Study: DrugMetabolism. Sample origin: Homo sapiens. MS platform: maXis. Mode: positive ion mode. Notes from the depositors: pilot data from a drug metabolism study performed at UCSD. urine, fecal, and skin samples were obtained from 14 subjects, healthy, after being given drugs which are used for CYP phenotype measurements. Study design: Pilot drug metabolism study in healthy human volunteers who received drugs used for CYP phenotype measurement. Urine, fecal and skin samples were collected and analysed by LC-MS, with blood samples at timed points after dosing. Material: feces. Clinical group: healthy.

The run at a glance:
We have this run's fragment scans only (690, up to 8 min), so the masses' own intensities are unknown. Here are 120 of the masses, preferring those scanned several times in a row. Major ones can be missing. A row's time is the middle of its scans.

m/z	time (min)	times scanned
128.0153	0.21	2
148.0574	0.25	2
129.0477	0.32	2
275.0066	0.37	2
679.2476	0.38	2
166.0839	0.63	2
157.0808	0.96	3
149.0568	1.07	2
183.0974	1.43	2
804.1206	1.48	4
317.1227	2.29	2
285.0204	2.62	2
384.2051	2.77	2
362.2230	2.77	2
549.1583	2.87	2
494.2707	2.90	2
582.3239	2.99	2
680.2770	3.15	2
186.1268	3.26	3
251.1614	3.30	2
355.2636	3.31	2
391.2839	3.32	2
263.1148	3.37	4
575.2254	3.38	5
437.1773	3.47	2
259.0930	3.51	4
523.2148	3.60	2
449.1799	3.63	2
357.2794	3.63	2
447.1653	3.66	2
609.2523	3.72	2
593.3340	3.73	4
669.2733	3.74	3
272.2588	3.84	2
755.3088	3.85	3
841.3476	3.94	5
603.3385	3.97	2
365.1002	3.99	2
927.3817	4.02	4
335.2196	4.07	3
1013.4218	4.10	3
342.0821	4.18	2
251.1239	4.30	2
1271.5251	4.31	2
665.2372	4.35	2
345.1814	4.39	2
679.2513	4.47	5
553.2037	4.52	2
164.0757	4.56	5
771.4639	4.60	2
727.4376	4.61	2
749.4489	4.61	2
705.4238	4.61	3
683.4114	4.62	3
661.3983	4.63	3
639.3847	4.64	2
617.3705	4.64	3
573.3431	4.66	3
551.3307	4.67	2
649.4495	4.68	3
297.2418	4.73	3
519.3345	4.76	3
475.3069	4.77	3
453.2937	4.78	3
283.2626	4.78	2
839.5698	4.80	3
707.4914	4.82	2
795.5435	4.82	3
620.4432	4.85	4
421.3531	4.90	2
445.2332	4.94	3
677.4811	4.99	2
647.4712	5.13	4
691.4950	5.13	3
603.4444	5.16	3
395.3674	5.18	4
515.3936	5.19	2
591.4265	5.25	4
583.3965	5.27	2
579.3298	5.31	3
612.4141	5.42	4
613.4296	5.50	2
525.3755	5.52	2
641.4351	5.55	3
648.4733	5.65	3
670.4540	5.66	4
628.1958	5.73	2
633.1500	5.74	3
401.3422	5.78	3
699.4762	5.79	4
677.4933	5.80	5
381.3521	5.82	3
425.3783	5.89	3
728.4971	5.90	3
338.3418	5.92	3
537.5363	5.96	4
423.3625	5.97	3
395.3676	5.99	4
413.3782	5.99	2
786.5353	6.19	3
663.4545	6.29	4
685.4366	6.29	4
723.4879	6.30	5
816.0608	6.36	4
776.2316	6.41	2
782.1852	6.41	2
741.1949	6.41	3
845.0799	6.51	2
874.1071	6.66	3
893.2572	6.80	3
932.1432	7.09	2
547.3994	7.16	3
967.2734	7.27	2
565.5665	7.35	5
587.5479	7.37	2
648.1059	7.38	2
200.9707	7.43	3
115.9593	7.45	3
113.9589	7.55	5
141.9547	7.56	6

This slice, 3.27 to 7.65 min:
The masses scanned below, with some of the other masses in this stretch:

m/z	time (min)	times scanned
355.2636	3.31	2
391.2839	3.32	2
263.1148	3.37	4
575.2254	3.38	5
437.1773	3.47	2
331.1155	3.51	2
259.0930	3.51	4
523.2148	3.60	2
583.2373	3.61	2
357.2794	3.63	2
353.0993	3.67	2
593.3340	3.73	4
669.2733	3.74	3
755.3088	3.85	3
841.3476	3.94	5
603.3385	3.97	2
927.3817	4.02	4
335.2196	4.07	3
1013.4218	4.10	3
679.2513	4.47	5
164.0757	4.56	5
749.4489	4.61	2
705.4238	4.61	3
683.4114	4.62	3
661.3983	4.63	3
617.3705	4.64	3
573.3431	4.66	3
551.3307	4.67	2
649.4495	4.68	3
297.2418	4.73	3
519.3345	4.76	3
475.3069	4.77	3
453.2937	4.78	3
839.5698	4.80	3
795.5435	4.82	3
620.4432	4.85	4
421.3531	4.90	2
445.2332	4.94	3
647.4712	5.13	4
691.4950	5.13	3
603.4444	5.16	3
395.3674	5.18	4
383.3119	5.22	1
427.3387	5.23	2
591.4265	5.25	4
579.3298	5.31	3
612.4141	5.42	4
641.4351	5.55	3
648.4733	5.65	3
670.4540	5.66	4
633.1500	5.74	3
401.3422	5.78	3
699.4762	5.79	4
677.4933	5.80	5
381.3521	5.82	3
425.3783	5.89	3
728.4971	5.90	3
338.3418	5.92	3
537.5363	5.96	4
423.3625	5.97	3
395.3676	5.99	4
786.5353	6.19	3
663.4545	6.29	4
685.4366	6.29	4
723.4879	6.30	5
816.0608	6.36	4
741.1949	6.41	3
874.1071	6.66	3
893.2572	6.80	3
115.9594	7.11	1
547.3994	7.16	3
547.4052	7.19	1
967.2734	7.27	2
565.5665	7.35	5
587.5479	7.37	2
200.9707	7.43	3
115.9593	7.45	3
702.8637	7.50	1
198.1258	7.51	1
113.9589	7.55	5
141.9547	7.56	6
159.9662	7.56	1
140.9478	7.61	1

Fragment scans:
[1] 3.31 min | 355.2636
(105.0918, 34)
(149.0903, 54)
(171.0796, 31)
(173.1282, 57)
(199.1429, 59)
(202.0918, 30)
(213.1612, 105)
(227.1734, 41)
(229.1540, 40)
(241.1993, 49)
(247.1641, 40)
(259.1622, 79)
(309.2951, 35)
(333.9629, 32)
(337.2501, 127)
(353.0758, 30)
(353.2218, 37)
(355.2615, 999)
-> Tentative composition C24H35O2+. May be an in-source fragment.

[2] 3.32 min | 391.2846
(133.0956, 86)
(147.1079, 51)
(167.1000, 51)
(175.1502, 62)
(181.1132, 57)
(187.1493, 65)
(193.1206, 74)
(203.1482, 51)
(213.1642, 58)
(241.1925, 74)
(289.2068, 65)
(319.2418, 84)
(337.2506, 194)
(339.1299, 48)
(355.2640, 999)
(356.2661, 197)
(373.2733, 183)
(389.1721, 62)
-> Likely formula C24H38O4 ([M+H]+, ion C24H39O4+).
Peaks: 373.2733 C24H37O3+ (H2O lost); 355.2640 C24H35O2+ (2 H2O lost); 337.2506 C24H33O+ (3 H2O lost); 319.2418 C24H31+; 241.1925 C18H25+ (C6H14O4 lost); 213.1642 C16H21+ (C8H18O4 lost); 193.1206 C12H17O2+ (C12H22O2 lost); 187.1493 C14H19+

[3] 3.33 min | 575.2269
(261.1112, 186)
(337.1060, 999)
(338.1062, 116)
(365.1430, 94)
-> Tentative composition C31H36NaO9+.

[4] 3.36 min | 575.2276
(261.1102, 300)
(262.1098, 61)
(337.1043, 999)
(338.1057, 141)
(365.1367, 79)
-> Tentative composition C31H36NaO9+.

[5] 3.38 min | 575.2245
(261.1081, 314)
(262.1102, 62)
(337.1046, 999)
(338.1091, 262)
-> Tentative composition C31H36NaO9+.
Peaks: 261.1081 C13H18NaO4+

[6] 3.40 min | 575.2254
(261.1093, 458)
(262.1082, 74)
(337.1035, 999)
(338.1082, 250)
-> Tentative composition C31H36NaO9+.

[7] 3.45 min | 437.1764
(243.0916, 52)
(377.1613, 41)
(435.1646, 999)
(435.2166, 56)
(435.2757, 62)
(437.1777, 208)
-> Likely formula C20H30O9 ([M+Na]+, ion C20H30NaO9+).

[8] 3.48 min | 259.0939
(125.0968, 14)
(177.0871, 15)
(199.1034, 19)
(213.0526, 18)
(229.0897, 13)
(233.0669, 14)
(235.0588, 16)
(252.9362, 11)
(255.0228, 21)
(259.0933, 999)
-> Tentative composition C13H16NaO4+. This scan alone may not settle the call.

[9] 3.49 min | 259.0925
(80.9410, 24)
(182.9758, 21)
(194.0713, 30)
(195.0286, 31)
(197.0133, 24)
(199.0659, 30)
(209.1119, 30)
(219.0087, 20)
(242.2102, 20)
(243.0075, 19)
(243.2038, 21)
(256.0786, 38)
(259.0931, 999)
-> Tentative composition C13H16NaO4+. This scan alone may not settle the call.

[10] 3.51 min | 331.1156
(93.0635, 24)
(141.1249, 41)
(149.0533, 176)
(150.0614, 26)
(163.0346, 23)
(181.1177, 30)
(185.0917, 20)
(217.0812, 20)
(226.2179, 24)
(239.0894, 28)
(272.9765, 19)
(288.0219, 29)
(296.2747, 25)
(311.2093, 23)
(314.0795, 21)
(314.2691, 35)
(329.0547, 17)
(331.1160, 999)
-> Tentative composition C16H20NaO6+. This scan alone may not settle the call.

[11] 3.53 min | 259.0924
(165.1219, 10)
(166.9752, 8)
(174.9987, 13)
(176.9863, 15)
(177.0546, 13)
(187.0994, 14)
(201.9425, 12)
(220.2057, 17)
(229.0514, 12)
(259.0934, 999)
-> Tentative composition C13H16NaO4+. This scan alone may not settle the call.

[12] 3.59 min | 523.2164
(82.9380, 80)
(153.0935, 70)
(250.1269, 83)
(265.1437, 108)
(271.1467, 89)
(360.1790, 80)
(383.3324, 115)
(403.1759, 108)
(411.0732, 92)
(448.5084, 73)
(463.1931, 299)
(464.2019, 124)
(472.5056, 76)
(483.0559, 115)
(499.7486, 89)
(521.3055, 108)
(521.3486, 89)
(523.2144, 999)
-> Tentative composition C24H36NaO11+. This scan alone may not settle the call.

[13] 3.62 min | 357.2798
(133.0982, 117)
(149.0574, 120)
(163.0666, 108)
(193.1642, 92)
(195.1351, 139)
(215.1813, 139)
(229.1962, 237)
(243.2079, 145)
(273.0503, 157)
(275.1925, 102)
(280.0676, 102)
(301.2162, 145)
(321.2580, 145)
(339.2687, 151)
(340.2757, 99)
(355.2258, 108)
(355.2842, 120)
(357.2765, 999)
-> Composition C24H37O2+; not identified further. This scan alone may not settle the call.

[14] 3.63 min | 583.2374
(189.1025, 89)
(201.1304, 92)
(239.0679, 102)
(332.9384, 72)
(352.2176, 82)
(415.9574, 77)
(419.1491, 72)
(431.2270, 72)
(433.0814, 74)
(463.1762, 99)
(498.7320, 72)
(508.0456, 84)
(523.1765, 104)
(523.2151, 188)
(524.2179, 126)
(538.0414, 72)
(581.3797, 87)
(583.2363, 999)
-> Tentative composition C26H40NaO13+. This scan alone may not settle the call.
Peaks: 583.2363 C26H40NaO13+ (precursor); 523.1765 C23H32NaO12+ (C3H8O lost)

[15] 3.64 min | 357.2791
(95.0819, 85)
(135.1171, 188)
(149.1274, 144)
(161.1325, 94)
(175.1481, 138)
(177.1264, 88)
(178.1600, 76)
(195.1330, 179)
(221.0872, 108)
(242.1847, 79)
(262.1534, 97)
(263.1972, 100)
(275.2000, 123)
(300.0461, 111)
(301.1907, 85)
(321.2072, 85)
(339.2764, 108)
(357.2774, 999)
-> Tentative composition C24H37O2+.

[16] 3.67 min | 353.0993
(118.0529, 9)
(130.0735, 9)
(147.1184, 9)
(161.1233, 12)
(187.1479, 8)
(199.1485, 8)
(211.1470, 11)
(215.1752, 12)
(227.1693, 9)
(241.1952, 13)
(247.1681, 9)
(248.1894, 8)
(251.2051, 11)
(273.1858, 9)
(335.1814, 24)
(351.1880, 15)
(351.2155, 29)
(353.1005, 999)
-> Tentative composition C18H18NaO6+. Another ion of the same compound would help confirm this.

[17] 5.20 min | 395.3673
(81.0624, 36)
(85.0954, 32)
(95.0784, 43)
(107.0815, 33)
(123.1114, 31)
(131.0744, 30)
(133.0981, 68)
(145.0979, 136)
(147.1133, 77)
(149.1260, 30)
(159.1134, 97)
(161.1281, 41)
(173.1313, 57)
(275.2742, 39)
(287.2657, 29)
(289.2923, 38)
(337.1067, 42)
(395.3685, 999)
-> Tentative composition C29H47+.

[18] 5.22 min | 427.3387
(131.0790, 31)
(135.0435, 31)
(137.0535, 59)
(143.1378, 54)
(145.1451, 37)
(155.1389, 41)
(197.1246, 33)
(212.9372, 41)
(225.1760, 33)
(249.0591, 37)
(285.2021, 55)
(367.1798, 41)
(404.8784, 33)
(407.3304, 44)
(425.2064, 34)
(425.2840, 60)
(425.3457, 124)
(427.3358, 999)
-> Neutral losses: HF to 407.3304. Fragments with one fitting formula: 145.1451 C6H17N4+.

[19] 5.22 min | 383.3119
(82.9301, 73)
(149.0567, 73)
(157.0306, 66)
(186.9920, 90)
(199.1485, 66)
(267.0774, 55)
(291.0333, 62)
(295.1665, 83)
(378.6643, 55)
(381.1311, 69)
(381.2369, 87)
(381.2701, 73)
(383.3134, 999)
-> Tentative composition C23H43O4+. This scan alone may not settle the call.

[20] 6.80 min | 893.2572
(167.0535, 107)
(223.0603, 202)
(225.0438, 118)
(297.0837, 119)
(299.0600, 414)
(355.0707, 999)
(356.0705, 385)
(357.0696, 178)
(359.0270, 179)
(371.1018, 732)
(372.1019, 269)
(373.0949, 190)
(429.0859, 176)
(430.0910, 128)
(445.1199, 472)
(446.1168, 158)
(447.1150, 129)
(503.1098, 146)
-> Reads as siloxane background ion. This scan alone may not settle the call.

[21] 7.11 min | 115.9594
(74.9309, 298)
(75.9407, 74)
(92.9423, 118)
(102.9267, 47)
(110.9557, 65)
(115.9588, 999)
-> Reads as inorganic or metal-containing ion.

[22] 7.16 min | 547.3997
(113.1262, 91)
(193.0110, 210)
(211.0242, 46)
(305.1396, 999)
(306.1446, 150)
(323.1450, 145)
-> Likely formula C33H54O6 ([M+H]+, ion C33H55O6+). Class: Benzene and substituted derivatives.
Peaks: 323.1450 C17H23O6+; 305.1396 C17H21O5+; 211.0242 C9H7O6+; 193.0110 C9H5O5+

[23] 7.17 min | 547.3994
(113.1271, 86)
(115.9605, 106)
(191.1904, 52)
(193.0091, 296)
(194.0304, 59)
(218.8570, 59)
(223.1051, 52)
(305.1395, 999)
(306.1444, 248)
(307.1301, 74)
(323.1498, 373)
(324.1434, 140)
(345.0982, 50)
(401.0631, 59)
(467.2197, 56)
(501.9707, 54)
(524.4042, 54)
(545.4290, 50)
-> [M+H]+ of C33H54O6; a weak lead is Tris(2-ethylhexyl)trimellitate, CCCCC(CC)COC(=O)c1ccc(C(=O)OCC(CC)CCCC)c(C(=O)OCC(CC)CCCC)c1 or something close to it. Class: Benzene and substituted derivatives.
Structure candidates for C33H54O6 [M+H]+, most likely first: Tris(2-ethylhexyl)trimellitate, CCCCC(CC)COC(=O)c1ccc(C(=O)OCC(CC)CCCC)c(C(=O)OCC(CC)CCCC)c1, p=0.38; trioctyl benzene-1,2,4-tricarboxylate, CCCCCCCCOC(=O)c1ccc(C(=O)OCCCCCCCC)c(C(=O)OCCCCCCCC)c1, p=0.23; CCCCCC(C)COC(=O)c1ccc(C(=O)OCCC(C)CCCC)c(C(=O)OCCCCC(C)CC)c1, p=0.04; trioctan-2-yl benzene-1,2,4-tricarboxylate, CCCCCCC(C)OC(=O)c1ccc(C(=O)OC(C)CCCCCC)c(C(=O)OC(C)CCCCCC)c1, p=0.04; other, p=0.31
Peaks: 323.1498 C17H23O6+; 305.1395 C17H21O5+

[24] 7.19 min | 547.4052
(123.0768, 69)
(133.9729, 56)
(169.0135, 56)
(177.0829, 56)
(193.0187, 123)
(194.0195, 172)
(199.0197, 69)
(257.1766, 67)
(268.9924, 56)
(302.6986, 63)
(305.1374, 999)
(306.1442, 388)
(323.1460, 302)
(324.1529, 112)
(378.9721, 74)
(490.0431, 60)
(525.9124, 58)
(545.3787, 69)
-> Likely formula C33H54O6 ([M+H]+, ion C33H55O6+). This scan alone may not settle the call.
Structure candidates for C33H54O6 [M+H]+, most likely first: Tris(2-ethylhexyl)trimellitate, CCCCC(CC)COC(=O)c1ccc(C(=O)OCC(CC)CCCC)c(C(=O)OCC(CC)CCCC)c1, p=0.35; trioctyl benzene-1,2,4-tricarboxylate, CCCCCCCCOC(=O)c1ccc(C(=O)OCCCCCCCC)c(C(=O)OCCCCCCCC)c1, p=0.20; CCCCCC(C)COC(=O)c1ccc(C(=O)OCCC(C)CCCC)c(C(=O)OCCCCC(C)CC)c1, p=0.04; trioctan-2-yl benzene-1,2,4-tricarboxylate, CCCCCCC(C)OC(=O)c1ccc(C(=O)OC(C)CCCCCC)c(C(=O)OC(C)CCCCCC)c1, p=0.03; other, p=0.38
Peaks: 323.1460 C17H23O6+; 305.1374 C17H21O5+; 169.0135 C7H5O5+

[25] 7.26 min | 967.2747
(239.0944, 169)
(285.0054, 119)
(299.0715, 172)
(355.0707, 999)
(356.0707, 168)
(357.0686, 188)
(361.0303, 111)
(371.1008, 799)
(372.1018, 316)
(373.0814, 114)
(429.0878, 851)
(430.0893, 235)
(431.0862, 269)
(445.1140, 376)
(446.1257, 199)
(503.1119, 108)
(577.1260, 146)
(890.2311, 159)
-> Reads as siloxane background ion. This scan alone may not settle the call.

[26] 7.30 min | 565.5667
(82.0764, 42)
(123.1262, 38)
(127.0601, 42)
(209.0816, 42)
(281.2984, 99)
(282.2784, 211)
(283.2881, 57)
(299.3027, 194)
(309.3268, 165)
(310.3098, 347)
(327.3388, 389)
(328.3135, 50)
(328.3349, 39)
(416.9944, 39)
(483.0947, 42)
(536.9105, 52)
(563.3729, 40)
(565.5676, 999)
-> Tentative composition C36H73N2O2+.
Structure candidates for C36H72N2O2 [M+H]+, most likely first: N-[2-(hexadecanoylamino)ethyl]octadecanamide, CCCCCCCCCCCCCCCCCC(=O)NCCNC(=O)CCCCCCCCCCCCCCC, p=0.39; N-[4-(hexadecanoylamino)butyl]hexadecanamide, CCCCCCCCCCCCCCCC(=O)NCCCCNC(=O)CCCCCCCCCCCCCCC, p=0.08; other, p=0.53
Peaks: 565.5676 C36H73N2O2+ (precursor); 327.3388 C20H43N2O+; 310.3098 C20H40NO+; 309.3268 C20H41N2+; 299.3027 C18H39N2O+; 282.2784 C18H36NO+

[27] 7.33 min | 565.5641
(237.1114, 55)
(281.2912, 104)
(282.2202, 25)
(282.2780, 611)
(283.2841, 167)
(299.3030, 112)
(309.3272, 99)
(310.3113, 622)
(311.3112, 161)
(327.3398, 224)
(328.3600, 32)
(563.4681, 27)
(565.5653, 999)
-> Likely N-[2-(hexadecanoylamino)ethyl]octadecanamide, CCCCCCCCCCCCCCCCCC(=O)NCCNC(=O)CCCCCCCCCCCCCCC or a close isomer (C36H72N2O2, [M+H]+).
Peaks: 565.5653 C36H73N2O2+ (precursor); 310.3113 C20H40NO+; 309.3272 C20H41N2+; 299.3030 C18H39N2O+; 282.2780 C18H36NO+; 281.2912 C18H37N2+

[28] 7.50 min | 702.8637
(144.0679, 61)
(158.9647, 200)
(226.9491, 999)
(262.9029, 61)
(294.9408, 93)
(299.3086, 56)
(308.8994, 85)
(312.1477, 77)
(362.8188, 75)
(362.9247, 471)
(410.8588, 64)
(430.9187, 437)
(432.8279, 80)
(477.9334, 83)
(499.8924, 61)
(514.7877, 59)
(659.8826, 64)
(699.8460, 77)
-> Reads as salt cluster ion.

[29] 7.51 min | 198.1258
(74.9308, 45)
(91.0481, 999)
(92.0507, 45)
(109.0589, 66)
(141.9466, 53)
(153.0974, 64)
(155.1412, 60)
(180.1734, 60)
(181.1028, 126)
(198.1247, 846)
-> Composition C14H16N+; not identified further. This scan alone may not settle the call. Much of the strong signal is not assigned to this ion.

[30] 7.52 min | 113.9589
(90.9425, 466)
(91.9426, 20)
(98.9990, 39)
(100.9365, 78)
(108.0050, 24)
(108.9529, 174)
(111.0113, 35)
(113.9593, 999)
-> Reads as inorganic or metal-containing ion. This scan alone may not settle the call.

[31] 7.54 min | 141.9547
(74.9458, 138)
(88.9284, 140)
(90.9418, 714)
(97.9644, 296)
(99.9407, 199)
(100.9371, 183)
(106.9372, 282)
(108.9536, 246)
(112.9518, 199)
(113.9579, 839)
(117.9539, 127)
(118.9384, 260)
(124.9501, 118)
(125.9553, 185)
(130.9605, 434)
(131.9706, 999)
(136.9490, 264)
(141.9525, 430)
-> Reads as inorganic or metal-containing ion.

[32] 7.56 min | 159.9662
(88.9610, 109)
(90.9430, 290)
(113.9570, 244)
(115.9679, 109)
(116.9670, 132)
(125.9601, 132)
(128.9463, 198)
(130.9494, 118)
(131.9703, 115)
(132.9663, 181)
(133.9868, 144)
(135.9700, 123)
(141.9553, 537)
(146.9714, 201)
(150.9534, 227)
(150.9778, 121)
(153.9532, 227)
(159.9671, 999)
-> Reads as inorganic or metal-containing ion. This scan alone may not settle the call.

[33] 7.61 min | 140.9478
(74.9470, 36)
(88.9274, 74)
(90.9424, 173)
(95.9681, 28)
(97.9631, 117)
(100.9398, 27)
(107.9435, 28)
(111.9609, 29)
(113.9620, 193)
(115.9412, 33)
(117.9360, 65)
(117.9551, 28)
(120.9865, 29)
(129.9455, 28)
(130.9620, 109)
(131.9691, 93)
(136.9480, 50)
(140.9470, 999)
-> Reads as inorganic or metal-containing ion. This scan alone may not settle the call.

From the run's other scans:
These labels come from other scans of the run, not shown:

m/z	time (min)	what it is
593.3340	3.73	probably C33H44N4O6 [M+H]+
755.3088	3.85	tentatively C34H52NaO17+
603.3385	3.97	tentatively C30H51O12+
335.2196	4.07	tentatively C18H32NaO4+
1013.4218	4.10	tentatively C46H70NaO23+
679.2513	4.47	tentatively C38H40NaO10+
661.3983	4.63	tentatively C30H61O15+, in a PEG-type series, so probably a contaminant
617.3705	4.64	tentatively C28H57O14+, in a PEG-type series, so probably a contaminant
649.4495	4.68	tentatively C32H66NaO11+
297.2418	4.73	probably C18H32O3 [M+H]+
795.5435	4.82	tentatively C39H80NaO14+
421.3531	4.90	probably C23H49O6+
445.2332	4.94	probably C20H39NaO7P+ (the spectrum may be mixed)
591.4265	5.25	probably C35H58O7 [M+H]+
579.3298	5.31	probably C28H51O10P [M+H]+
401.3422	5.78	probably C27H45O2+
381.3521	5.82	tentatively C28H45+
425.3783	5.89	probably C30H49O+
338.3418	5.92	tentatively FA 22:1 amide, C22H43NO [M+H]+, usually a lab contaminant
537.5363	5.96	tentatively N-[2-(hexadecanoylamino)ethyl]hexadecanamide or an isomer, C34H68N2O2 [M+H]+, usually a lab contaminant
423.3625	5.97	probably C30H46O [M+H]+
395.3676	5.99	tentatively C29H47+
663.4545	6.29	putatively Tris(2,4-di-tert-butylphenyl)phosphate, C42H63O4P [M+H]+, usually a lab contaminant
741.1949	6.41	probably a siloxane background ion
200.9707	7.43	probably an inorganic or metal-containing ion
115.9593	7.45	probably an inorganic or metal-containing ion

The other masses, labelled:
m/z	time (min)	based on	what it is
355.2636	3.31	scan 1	tentatively C24H35O2+
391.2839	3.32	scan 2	probably C24H38O4 [M+H]+
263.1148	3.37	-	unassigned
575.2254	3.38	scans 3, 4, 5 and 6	tentatively C31H36NaO9+
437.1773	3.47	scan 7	probably C20H30O9 [M+Na]+
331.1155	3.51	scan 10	tentatively C16H20NaO6+
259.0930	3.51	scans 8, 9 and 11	tentatively C13H16NaO4+
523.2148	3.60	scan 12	tentatively C24H36NaO11+
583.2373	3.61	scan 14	tentatively C26H40NaO13+
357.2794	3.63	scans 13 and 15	probably C24H37O2+
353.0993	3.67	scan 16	tentatively C18H18NaO6+
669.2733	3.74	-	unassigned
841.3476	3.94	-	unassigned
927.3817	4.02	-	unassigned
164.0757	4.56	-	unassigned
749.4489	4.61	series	likely an ethoxylated polymer, one of a series 44.026 Da apart in neutral mass
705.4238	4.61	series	likely an ethoxylated polymer, one of a series 44.026 Da apart in neutral mass
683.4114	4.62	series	likely an ethoxylated polymer, one of a series 44.026 Da apart in neutral mass
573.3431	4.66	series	likely an ethoxylated polymer, one of a series 44.026 Da apart in neutral mass
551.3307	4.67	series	likely an ethoxylated polymer, one of a series 44.026 Da apart in neutral mass
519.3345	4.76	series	likely an ethoxylated polymer, one of a series 44.026 Da apart in neutral mass
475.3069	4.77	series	likely an ethoxylated polymer, one of a series 44.026 Da apart in neutral mass
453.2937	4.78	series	likely an ethoxylated polymer, one of a series 44.026 Da apart in neutral mass
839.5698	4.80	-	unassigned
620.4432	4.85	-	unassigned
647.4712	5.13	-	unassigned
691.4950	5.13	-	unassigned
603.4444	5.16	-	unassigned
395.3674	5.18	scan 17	tentatively C29H47+
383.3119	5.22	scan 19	tentatively C23H43O4+
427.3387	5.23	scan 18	unassigned
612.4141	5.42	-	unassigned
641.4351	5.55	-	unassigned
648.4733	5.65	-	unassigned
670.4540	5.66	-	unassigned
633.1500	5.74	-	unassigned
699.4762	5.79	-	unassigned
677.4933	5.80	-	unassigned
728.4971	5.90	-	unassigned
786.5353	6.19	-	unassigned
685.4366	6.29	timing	probably [M+Na]+ of the molecule that gives 663.4545 (putatively Tris(2,4-di-tert-butylphenyl)phosphate), usually a lab contaminant
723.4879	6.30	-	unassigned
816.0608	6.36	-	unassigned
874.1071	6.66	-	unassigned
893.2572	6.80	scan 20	probably a siloxane background ion
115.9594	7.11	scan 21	probably an inorganic or metal-containing ion
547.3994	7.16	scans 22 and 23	tentatively Tris(2-ethylhexyl)trimellitate or an isomer, C33H54O6 [M+H]+, usually a lab contaminant
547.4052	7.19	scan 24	probably C33H54O6 [M+H]+
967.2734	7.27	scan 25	probably a siloxane background ion
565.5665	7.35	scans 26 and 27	likely N-[2-(hexadecanoylamino)ethyl]octadecanamide or an isomer, C36H72N2O2 [M+H]+, usually a lab contaminant
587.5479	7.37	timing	probably [M+Na]+ of the molecule that gives 565.5665 (likely N-[2-(hexadecanoylamino)ethyl]octadecanamide or an isomer), usually a lab contaminant
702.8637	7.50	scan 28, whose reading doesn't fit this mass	unassigned
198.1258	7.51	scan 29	probably C14H16N+ (the spectrum may be mixed)
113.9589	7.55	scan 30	probably an inorganic or metal-containing ion
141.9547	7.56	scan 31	probably an inorganic or metal-containing ion
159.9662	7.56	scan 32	probably an inorganic or metal-containing ion
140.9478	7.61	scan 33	probably an inorganic or metal-containing ion

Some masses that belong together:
- At 6.29 min, 2 masses probably come from one molecule, putatively Tris(2,4-di-tert-butylphenyl)phosphate (C42H63O4P), usually a lab contaminant: 663.4545 [M+H]+ and 685.4366 [M+Na]+.
- At 7.35 min, 2 masses probably come from one molecule, likely N-[2-(hexadecanoylamino)ethyl]octadecanamide or an isomer (C36H72N2O2), usually a lab contaminant: 565.5665 [M+H]+ and 587.5479 [M+Na]+.